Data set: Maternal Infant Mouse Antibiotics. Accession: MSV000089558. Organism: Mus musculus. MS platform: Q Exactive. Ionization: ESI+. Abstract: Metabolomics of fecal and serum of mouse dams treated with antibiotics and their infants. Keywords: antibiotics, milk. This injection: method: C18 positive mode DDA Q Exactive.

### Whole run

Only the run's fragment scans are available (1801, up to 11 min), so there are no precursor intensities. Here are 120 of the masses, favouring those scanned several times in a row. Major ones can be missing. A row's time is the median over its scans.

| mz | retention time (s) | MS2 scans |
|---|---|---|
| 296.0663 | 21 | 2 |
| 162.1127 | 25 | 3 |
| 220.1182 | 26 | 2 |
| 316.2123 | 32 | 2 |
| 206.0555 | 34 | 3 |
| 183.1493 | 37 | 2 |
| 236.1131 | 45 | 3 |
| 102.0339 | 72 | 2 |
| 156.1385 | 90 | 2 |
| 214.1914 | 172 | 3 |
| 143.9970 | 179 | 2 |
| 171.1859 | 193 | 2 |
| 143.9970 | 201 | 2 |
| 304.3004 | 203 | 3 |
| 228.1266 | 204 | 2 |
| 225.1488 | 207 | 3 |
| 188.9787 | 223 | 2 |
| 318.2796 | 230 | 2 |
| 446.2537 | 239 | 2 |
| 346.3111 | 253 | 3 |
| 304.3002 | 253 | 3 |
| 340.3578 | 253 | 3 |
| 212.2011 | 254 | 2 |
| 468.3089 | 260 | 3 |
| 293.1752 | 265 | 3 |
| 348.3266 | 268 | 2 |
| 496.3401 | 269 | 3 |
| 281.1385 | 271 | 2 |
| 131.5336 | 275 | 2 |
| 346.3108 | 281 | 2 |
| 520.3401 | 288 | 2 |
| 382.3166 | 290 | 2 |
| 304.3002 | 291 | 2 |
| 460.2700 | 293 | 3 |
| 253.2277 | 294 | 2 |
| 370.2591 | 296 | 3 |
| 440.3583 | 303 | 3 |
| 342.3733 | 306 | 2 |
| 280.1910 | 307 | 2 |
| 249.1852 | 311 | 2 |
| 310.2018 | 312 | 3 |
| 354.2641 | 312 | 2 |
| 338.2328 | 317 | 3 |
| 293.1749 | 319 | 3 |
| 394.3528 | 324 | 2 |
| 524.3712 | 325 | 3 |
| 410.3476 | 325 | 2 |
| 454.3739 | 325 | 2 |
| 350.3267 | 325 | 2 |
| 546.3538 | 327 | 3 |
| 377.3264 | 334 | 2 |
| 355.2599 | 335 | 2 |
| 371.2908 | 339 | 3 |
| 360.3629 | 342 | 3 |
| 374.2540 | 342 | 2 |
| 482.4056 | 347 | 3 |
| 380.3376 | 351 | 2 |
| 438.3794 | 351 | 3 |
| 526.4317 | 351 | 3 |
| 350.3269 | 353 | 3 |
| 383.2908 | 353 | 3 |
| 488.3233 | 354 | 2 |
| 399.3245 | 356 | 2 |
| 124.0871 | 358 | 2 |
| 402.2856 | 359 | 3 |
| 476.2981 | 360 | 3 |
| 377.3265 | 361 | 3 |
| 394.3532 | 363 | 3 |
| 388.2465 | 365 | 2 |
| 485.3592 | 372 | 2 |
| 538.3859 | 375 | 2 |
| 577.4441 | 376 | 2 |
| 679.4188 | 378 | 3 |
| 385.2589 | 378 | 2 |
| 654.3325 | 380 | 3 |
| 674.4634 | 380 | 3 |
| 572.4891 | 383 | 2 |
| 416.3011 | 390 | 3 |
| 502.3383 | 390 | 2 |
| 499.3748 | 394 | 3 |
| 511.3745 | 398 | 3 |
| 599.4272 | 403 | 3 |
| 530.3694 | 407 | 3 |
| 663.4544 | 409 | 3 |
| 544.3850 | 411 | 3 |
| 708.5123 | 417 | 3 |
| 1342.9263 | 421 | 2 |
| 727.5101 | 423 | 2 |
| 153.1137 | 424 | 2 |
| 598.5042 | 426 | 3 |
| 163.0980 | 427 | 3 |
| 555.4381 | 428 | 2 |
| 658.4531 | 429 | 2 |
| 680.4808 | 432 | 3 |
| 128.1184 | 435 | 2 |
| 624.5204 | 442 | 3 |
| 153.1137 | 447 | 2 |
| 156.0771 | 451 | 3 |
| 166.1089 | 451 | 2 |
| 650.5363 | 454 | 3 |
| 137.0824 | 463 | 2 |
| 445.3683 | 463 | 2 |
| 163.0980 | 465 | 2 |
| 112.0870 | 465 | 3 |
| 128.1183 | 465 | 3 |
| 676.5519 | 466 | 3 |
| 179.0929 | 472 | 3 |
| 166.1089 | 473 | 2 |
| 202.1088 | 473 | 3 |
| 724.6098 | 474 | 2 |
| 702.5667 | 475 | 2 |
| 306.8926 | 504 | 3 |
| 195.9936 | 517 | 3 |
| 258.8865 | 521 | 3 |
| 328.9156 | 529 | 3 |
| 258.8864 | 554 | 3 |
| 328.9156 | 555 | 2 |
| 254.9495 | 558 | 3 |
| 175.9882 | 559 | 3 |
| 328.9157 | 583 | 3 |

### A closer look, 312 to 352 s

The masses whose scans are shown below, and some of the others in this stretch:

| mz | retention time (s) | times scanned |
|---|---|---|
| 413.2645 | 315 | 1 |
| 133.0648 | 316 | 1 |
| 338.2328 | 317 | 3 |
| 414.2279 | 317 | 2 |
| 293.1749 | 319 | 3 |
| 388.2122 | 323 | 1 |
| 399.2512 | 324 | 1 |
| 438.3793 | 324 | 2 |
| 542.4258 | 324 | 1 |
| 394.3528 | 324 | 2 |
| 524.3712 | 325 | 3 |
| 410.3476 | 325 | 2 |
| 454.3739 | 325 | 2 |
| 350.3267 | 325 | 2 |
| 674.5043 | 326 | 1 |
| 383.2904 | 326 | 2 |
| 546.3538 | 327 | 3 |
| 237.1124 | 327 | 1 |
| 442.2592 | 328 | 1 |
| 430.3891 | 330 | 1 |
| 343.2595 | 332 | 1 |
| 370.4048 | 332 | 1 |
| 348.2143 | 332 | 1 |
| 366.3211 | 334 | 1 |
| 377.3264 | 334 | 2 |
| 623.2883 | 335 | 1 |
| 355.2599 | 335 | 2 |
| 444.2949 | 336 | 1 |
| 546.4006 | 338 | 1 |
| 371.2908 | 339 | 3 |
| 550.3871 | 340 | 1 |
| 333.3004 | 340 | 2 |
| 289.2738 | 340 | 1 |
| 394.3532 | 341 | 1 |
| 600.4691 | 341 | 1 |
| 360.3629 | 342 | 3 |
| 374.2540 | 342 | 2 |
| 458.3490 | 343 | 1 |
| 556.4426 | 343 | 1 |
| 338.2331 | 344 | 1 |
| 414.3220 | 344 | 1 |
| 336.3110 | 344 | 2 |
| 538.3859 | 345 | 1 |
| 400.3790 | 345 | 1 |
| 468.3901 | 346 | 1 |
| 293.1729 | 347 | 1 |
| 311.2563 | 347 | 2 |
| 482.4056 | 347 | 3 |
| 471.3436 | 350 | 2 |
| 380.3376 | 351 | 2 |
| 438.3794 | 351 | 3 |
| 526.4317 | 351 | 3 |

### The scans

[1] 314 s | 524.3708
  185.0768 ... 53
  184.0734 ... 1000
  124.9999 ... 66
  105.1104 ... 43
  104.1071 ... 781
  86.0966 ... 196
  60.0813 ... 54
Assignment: LPC 18:0, C26H54NO7P, [M+H]+; lysophosphatidylcholine by its class-specific fragments. Branching and the place of the chain on the backbone are not determined.
Annotated peaks: 60.0813 C3H10N+; 86.0966 C5H12N+; 104.1071 C5H14NO+; 124.9999 C2H6O4P+; 184.0734 C5H15NO4P+

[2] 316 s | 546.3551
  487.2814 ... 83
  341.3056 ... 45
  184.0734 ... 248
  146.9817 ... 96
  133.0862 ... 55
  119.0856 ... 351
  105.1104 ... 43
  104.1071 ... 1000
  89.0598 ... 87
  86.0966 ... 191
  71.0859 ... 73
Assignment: Elutes with scan 1, and the two masses fit one molecule, C26H54NO7P, as [M+H]+ there and [M+Na]+ here. C26H54NO7P, [M+Na]+: LPC 18:0 or an isomer (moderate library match). Branching and the place of the chain on the backbone are not determined.
Annotated peaks: 71.0859 C5H11+; 86.0966 C5H12N+; 104.1071 C5H14NO+; 146.9817 C2H5NaO4P+; 341.3056 C21H41O3+; 487.2814 C23H45NaO7P+

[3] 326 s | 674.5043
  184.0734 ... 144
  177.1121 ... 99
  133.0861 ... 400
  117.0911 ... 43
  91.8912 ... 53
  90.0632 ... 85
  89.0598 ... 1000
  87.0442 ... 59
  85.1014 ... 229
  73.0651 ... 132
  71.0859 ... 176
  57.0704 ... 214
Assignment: [M+NH4]+ of C33H68O12; a weak lead is CCCCCCCCCCCOCCOCCOCCOCCOCCOCCOCCOCCOCCOCCOCCO or something close to it. Class: Organooxygen compounds.
Annotated peaks: 57.0704 C4H9+; 71.0859 C5H11+; 73.0651 C4H9O+; 85.1014 C6H13+; 87.0442 C4H7O2+; 89.0598 C4H9O2+; 117.0911 C6H13O2+; 133.0861 C6H13O3+; 177.1121 C8H17O4+

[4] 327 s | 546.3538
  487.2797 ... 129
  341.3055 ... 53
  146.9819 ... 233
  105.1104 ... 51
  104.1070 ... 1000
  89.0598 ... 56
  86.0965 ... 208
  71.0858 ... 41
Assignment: This mass peaks at the same time as that of scan 1, and the two masses fit one molecule, C26H54NO7P, as [M+H]+ there and [M+Na]+ here. C26H54NO7P, seen as [M+Na]+: LPC 18:0. Branching and the place of the chain on the backbone are not determined.
Annotated peaks: 71.0858 C5H11+; 86.0965 C5H12N+; 104.1070 C5H14NO+; 146.9819 C2H5NaO4P+; 341.3055 C21H41O3+; 487.2797 C23H45NaO7P+

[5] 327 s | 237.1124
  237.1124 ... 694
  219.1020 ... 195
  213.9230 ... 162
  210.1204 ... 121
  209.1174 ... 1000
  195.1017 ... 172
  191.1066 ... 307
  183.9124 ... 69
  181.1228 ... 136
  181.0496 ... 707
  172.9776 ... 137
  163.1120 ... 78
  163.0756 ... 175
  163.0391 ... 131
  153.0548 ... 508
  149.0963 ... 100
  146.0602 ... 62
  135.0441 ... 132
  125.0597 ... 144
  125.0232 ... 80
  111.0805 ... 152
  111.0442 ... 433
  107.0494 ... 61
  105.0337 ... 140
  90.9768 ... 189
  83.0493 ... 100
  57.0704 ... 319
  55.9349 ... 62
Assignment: The ion is C13H17O4+.
Annotated peaks: 57.0704 C4H9+; 83.0493 C5H7O+; 105.0337 C7H5O+; 107.0494 C7H7O+; 111.0442 C6H7O2+; 111.0805 C7H11O+; 125.0232 C6H5O3+; 125.0597 C7H9O2+; 135.0441 C8H7O2+; 149.0963 C10H13O+; 153.0548 C8H9O3+; 163.0391 C9H7O3+; 163.0756 C10H11O2+; 163.1120 C11H15O+; 181.0496 C9H9O4+; 181.1228 C11H17O2+; 191.1066 C12H15O2+; 195.1017 C11H15O3+; 209.1174 C12H17O3+; 219.1020 C13H15O3+; 237.1124 precursor

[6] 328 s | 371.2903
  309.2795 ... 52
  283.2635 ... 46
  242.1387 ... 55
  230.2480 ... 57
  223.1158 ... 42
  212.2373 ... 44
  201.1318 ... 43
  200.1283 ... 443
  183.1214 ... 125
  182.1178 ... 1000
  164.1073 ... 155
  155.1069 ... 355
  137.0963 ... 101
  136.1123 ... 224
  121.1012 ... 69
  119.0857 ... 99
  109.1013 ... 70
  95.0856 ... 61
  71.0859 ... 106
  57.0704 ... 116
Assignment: Ion C20H39N2O4+, likely [M+NH4]+ of C20H35NO4; structure open.
Annotated peaks: 57.0704 C4H9+; 71.0859 C5H11+; 95.0856 C7H11+; 109.1013 C8H13+; 119.0857 C9H11+; 121.1012 C9H13+; 136.1123 C9H14N+; 137.0963 C9H13O+; 155.1069 C9H15O2+; 164.1073 C10H14NO+; 182.1178 C10H16NO2+; 200.1283 C10H18NO3+; 212.2373 C14H30N+; 230.2480 C14H32NO+; 242.1387 C12H20NO4+; 283.2635 C18H35O2+

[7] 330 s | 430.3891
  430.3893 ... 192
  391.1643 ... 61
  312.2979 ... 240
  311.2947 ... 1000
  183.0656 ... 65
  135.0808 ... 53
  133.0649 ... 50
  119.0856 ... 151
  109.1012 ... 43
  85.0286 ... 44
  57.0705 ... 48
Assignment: [M]+ of C25H52NO4; a weak lead is bis(2-hydroxyethyl)-methyl-(2-octadecanoyloxyethyl)azanium, CCCCCCCCCCCCCCCCCC(=O)OCC[N+](C)(CCO)CCO or something close to it.
Annotated peaks: 57.0705 C4H9+; 85.0286 C4H5O2+; 109.1012 C8H13+; 119.0856 C9H11+; 133.0649 C9H9O+; 135.0808 C9H11O+; 311.2947 C20H39O2+; 430.3893 precursor

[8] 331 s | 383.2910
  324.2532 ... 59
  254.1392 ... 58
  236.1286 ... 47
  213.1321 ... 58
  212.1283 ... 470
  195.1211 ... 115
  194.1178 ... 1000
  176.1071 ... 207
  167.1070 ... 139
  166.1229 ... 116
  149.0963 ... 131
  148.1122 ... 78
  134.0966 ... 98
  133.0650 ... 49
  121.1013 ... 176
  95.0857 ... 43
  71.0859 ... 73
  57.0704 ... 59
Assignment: Ion C21H39N2O4+, likely [M+NH4]+ of C21H35NO4; structure open.
Annotated peaks: 57.0704 C4H9+; 71.0859 C5H11+; 95.0857 C7H11+; 121.1013 C9H13+; 133.0650 C9H9O+; 134.0966 C9H12N+; 148.1122 C10H14N+; 149.0963 C10H13O+; 166.1229 C10H16NO+; 167.1070 C10H15O2+; 176.1071 C11H14NO+; 194.1178 C11H16NO2+; 212.1283 C11H18NO3+; 254.1392 C13H20NO4+; 324.2532 C19H34NO3+

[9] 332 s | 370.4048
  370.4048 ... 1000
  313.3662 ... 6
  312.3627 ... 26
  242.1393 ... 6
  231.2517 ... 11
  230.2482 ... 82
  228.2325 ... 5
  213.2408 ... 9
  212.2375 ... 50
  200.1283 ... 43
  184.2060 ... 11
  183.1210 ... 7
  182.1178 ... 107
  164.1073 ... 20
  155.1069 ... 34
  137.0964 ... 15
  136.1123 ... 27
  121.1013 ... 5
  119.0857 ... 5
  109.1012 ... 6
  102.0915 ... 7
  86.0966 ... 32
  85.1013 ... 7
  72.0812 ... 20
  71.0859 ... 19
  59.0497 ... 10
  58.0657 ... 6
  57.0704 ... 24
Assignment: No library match. No formula scored well. Small ions: 164.1073 C10H14NO+, 155.1069 C9H15O2+, 137.0964 C9H13O+, 136.1123 C9H14N+, 121.1013 C9H13+, 119.0857 C9H11+, 109.1012 C8H13+, 102.0915 C5H12NO+, 86.0966 C5H12N+, 85.1013 C6H13+, 72.0812 C4H10N+, 71.0859 C5H11+, 59.0497 C3H7O+, 58.0657 C3H8N+, 57.0704 C4H9+.

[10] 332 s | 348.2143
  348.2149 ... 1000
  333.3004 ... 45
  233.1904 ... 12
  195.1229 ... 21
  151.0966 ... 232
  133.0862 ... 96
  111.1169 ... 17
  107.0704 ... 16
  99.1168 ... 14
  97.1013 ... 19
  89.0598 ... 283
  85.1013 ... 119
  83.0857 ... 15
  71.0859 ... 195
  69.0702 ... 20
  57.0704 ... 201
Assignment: Ion C18H31NNaO4+, likely [M+Na]+ of C18H31NO4; structure open. Another ion of the same compound would help confirm this.
Annotated peaks: 57.0704 C4H9+; 69.0702 C5H9+; 71.0859 C5H11+; 83.0857 C6H11+; 85.1013 C6H13+; 97.1013 C7H13+; 99.1168 C7H15+; 107.0704 C4H11O3+; 111.1169 C8H15+; 151.0966 C6H15O4+; 233.1904 C16H25O+; 348.2149 precursor

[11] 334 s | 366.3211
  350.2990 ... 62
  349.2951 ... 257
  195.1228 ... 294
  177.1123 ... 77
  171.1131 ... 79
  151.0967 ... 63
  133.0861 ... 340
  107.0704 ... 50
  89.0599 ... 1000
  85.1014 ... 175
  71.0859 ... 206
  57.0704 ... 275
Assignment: Ion C19H44NO5+, likely [M+NH4]+ of C19H40O5; structure open. Class: Organooxygen compounds.
Annotated peaks: 57.0704 C4H9+; 71.0859 C5H11+; 85.1014 C6H13+; 107.0704 C4H11O3+; 151.0967 C6H15O4+; 195.1228 C8H19O5+; 349.2951 C19H41O5+
Ranked candidates for C19H40O5 [M+NH4]+: 2-[2-[2-(2-undecoxyethoxy)ethoxy]ethoxy]ethanol, CCCCCCCCCCCOCCOCCOCCOCCO, p=0.50; 2-[2-[2-[2-(9-methyldecoxy)ethoxy]ethoxy]ethoxy]ethanol, CC(C)CCCCCCCCOCCOCCOCCOCCO, p=0.04; something else, p=0.46

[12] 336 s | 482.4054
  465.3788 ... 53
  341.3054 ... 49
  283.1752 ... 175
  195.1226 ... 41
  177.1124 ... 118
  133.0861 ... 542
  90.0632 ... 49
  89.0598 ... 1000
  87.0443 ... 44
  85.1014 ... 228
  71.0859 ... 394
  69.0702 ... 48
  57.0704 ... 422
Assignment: Ion C25H56NO7+, likely [M+NH4]+ of C25H52O7; structure open. Class: Organooxygen compounds.
Annotated peaks: 57.0704 C4H9+; 69.0702 C5H9+; 71.0859 C5H11+; 85.1014 C6H13+; 87.0443 C4H7O2+; 195.1226 C8H19O5+; 283.1752 C12H27O7+; 465.3788 C25H53O7+

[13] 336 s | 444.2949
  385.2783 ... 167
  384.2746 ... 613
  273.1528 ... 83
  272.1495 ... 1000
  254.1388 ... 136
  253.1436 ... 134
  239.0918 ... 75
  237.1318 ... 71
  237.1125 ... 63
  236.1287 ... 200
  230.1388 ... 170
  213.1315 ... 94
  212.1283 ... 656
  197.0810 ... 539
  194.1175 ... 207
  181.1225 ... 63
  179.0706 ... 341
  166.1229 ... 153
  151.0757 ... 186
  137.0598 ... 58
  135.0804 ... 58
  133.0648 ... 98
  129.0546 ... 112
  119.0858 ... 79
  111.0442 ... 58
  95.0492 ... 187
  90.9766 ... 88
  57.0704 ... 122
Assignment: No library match. Tentative formulas, best first: C23H42NO7+ 0.26. Neutral losses: C2H4O2 to 384.2746. Small ions: 166.1229 C10H16NO+, 151.0757 C9H11O2+, 135.0804 C9H11O+, 129.0546 C6H9O3+, 119.0858 C9H11+, 111.0442 C6H7O2+, 95.0492 C6H7O+, 57.0704 C4H9+.

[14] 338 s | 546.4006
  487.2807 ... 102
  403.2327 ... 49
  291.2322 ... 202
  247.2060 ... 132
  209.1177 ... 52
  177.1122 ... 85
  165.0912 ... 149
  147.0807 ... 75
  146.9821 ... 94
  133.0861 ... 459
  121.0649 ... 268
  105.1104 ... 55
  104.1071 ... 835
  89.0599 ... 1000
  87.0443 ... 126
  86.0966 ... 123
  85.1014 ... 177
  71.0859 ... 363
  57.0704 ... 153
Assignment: Ion formula probably C29H56NO8+.
Annotated peaks: 57.0704 C4H9+; 71.0859 C5H11+; 85.1014 C6H13+; 87.0443 C4H7O2+; 121.0649 C8H9O+; 147.0807 C10H11O+; 165.0912 C10H13O2+; 209.1177 C12H17O3+; 247.2060 C17H27O+; 291.2322 C19H31O2+; 403.2327 C20H35O8+

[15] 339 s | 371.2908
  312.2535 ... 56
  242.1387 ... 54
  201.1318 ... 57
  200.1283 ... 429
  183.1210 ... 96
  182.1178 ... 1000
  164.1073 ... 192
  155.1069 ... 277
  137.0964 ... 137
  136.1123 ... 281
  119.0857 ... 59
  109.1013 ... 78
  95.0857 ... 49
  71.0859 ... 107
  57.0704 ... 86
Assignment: Ion C20H39N2O4+, likely [M+NH4]+ of C20H35NO4; structure open.
Annotated peaks: 57.0704 C4H9+; 71.0859 C5H11+; 95.0857 C7H11+; 109.1013 C8H13+; 119.0857 C9H11+; 136.1123 C9H14N+; 137.0964 C9H13O+; 155.1069 C9H15O2+; 164.1073 C10H14NO+; 182.1178 C10H16NO2+; 200.1283 C10H18NO3+; 242.1387 C12H20NO4+; 312.2535 C18H34NO3+

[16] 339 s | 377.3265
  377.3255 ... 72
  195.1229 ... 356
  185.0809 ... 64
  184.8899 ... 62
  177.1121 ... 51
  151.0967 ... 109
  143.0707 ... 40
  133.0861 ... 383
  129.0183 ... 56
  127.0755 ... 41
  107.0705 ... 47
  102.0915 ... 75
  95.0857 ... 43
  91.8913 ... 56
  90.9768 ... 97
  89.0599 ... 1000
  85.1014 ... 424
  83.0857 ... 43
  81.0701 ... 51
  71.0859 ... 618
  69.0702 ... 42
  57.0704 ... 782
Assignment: The ion is C21H45O5+. Class: Organooxygen compounds.
Annotated peaks: 57.0704 C4H9+; 69.0702 C5H9+; 71.0859 C5H11+; 81.0701 C6H9+; 83.0857 C6H11+; 85.1014 C6H13+; 95.0857 C7H11+; 107.0705 C4H11O3+; 127.0755 C7H11O2+; 143.0707 C7H11O3+; 151.0967 C6H15O4+; 195.1229 C8H19O5+; 377.3255 precursor

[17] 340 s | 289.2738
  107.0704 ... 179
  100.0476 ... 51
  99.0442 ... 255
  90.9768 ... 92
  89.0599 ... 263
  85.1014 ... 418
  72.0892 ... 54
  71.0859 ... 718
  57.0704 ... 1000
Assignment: Ion C17H37O3+, likely [M+H]+ of C17H36O3; structure open. Class: Organooxygen compounds.
Annotated peaks: 57.0704 C4H9+; 71.0859 C5H11+; 85.1014 C6H13+; 107.0704 C4H11O3+
Ranked candidates for C17H36O3 [M+H]+: 2-(2-tridecoxyethoxy)ethanol, CCCCCCCCCCCCCOCCOCCO, p=0.27; something else, p=0.73

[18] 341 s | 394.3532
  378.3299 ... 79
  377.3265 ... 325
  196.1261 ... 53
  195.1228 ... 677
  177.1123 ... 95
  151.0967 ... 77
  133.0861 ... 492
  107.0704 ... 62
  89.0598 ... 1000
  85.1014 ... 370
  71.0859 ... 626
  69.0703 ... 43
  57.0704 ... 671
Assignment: Ion C21H48NO5+, likely [M+NH4]+ of C21H44O5; structure open. Class: Organooxygen compounds.
Annotated peaks: 57.0704 C4H9+; 69.0703 C5H9+; 71.0859 C5H11+; 85.1014 C6H13+; 107.0704 C4H11O3+; 151.0967 C6H15O4+; 195.1228 C8H19O5+; 377.3265 C21H45O5+

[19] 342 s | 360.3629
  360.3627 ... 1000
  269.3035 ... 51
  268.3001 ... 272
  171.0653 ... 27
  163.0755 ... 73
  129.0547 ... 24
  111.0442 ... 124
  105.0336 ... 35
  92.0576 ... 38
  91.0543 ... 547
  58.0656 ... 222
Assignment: Cetalkonium, CCCCCCCCCCCCCCCC[N+](C)(C)Cc1ccccc1 or a close isomer (C25H46N, [M]+). Class: Benzene and substituted derivatives.
Annotated peaks: 58.0656 C3H8N+; 91.0543 C7H7+; 268.3001 C18H38N+; 360.3627 precursor

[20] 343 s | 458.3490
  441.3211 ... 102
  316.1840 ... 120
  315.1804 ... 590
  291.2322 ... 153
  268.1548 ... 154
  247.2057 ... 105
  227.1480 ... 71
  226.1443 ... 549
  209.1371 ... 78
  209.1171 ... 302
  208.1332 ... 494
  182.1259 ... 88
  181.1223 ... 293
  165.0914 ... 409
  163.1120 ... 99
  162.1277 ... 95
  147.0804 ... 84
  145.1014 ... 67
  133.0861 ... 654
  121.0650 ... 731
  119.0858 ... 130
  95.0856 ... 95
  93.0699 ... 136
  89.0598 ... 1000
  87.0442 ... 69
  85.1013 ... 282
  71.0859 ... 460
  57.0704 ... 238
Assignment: The ion is C25H48NO6+. Class: Benzene and substituted derivatives.
Annotated peaks: 57.0704 C4H9+; 71.0859 C5H11+; 85.1013 C6H13+; 87.0442 C4H7O2+; 93.0699 C7H9+; 95.0856 C7H11+; 119.0858 C9H11+; 121.0650 C8H9O+; 145.1014 C11H13+; 147.0804 C10H11O+; 162.1277 C11H16N+; 163.1120 C11H15O+; 165.0914 C10H13O2+; 181.1223 C11H17O2+; 208.1332 C12H18NO2+; 209.1171 C12H17O3+; 226.1443 C12H20NO3+; 247.2057 C17H27O+; 315.1804 C16H27O6+; 441.3211 C25H45O6+

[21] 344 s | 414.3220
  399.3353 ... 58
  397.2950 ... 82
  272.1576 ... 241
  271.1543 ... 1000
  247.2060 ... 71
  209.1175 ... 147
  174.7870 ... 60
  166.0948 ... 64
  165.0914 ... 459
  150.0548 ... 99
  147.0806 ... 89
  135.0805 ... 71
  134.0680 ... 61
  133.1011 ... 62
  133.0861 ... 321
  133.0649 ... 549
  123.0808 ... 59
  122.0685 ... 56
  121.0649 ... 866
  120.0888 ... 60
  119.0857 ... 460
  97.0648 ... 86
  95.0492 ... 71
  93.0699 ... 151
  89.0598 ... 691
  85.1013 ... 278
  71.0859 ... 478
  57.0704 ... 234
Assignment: The ion is C23H44NO5+.
Annotated peaks: 57.0704 C4H9+; 71.0859 C5H11+; 85.1013 C6H13+; 93.0699 C7H9+; 95.0492 C6H7O+; 97.0648 C6H9O+; 119.0857 C9H11+; 121.0649 C8H9O+; 123.0808 C8H11O+; 133.0649 C9H9O+; 133.1011 C10H13+; 135.0805 C9H11O+; 147.0806 C10H11O+; 150.0548 C8H8NO2+; 165.0914 C10H13O2+; 209.1175 C12H17O3+; 271.1543 C14H23O5+; 397.2950 C23H41O5+

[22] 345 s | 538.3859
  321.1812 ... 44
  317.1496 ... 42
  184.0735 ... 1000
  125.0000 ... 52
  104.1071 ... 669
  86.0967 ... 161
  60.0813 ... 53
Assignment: [M+H]+ of LPC 19:0, C27H56NO7P (rule-based lipid annotation).
Annotated peaks: 60.0813 C3H10N+; 86.0967 C5H12N+; 104.1071 C5H14NO+; 125.0000 C2H6O4P+; 184.0735 C5H15NO4P+

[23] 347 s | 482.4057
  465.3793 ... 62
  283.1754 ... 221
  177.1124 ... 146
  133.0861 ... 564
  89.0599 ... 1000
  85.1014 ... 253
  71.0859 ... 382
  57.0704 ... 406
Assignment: Ion C25H56NO7+, likely [M+NH4]+ of C25H52O7; structure open.
Annotated peaks: 57.0704 C4H9+; 71.0859 C5H11+; 85.1014 C6H13+; 283.1754 C12H27O7+; 465.3793 C25H53O7+

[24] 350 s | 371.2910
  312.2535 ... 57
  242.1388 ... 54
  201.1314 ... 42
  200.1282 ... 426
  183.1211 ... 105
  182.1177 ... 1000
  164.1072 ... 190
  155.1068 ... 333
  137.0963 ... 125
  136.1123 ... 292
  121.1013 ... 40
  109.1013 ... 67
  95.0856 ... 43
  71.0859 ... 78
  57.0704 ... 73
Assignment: Ion C20H39N2O4+, likely [M+NH4]+ of C20H35NO4; structure open. Class: Fatty Acyls.
Annotated peaks: 57.0704 C4H9+; 71.0859 C5H11+; 95.0856 C7H11+; 109.1013 C8H13+; 121.1013 C9H13+; 136.1123 C9H14N+; 137.0963 C9H13O+; 155.1068 C9H15O2+; 164.1072 C10H14NO+; 182.1177 C10H16NO2+; 200.1282 C10H18NO3+; 242.1388 C12H20NO4+; 312.2535 C18H34NO3+

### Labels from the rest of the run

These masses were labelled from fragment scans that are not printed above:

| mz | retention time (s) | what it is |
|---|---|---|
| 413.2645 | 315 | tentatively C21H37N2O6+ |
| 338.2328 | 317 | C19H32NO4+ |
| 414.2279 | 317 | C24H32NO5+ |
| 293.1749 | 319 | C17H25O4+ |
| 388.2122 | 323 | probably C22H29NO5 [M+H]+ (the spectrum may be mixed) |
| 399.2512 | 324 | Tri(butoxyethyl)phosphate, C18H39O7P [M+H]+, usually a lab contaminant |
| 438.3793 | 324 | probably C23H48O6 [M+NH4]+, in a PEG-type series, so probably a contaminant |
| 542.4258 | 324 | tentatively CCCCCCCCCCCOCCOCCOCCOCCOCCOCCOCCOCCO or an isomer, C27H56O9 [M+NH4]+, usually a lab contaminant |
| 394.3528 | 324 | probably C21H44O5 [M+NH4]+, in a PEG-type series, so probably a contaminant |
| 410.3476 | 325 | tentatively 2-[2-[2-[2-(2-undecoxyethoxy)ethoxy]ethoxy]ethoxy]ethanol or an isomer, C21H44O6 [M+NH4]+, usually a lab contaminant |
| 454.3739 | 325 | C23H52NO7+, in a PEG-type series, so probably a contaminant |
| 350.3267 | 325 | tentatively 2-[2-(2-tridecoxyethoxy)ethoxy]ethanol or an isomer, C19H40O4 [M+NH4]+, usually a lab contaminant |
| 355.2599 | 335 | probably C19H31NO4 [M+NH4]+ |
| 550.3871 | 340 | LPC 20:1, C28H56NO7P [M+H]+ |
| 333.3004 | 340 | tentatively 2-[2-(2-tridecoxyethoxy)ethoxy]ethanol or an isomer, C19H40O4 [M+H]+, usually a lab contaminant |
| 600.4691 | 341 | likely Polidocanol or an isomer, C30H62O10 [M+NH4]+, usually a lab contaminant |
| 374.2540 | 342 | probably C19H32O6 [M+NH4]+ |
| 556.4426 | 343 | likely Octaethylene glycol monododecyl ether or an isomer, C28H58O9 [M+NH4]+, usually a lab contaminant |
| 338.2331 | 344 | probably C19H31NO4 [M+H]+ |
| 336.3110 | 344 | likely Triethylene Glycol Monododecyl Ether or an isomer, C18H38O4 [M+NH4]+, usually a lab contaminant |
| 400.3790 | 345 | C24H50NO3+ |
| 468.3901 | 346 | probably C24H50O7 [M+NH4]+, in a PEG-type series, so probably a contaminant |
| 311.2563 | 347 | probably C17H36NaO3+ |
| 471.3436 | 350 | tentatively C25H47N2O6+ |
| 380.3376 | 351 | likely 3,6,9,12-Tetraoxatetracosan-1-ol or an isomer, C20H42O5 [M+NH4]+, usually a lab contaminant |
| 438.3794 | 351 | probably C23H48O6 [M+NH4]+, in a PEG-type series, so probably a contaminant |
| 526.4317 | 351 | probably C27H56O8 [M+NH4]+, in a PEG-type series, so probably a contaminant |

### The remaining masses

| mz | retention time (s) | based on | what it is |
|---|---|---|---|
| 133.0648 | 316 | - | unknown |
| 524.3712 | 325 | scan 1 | LPC 18:0, C26H54NO7P [M+H]+ |
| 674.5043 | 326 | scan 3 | tentatively CCCCCCCCCCCOCCOCCOCCOCCOCCOCCOCCOCCOCCOCCOCCO or an isomer, C33H68O12 [M+NH4]+, usually a lab contaminant |
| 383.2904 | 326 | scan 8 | probably C21H35NO4 [M+NH4]+ |
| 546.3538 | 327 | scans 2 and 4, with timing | probably [M+Na]+ of the molecule that gives 524.3712 (LPC 18:0) |
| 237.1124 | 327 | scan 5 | C13H17O4+ |
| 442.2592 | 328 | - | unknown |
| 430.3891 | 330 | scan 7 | tentatively bis(2-hydroxyethyl)-methyl-(2-octadecanoyloxyethyl)azanium or an isomer, C25H52NO4 [M]+, usually a lab contaminant |
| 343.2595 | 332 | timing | probably [M+NH4]+ of the molecule that gives 348.2143 (C18H31NO4) |
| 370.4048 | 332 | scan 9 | unknown |
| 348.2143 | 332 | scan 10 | probably C18H31NO4 [M+Na]+ |
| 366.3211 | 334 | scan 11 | probably C19H40O5 [M+NH4]+, in a PEG-type series, so probably a contaminant |
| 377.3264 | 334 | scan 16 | C21H45O5+ |
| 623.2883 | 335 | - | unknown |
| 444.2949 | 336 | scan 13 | unknown |
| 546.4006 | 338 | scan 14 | tentatively C29H56NO8+, in a PEG-type series, so probably a contaminant |
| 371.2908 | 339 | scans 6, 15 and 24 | probably C20H35NO4 [M+NH4]+ |
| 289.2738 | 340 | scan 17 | probably C17H36O3 [M+H]+ |
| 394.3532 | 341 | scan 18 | probably C21H44O5 [M+NH4]+, in a PEG-type series, so probably a contaminant |
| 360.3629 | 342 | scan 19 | Cetalkonium or an isomer, C25H46N [M]+, usually a lab contaminant |
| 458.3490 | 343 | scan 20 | C25H48NO6+, in a PEG-type series, so probably a contaminant |
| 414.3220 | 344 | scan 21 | C23H44NO5+, in a PEG-type series, so probably a contaminant |
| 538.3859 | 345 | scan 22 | LPC 19:0, C27H56NO7P [M+H]+ |
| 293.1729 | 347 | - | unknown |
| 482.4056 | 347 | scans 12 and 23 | probably C25H52O7 [M+NH4]+, in a PEG-type series, so probably a contaminant |

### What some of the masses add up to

- At 325 s, 2 masses probably come from one molecule, LPC 18:0 (C26H54NO7P): 524.3712 [M+H]+ and 546.3538 [M+Na]+.
- At 332 s, 2 masses probably come from one molecule, C18H31NO4: 348.2143 [M+Na]+ and 343.2595 [M+NH4]+.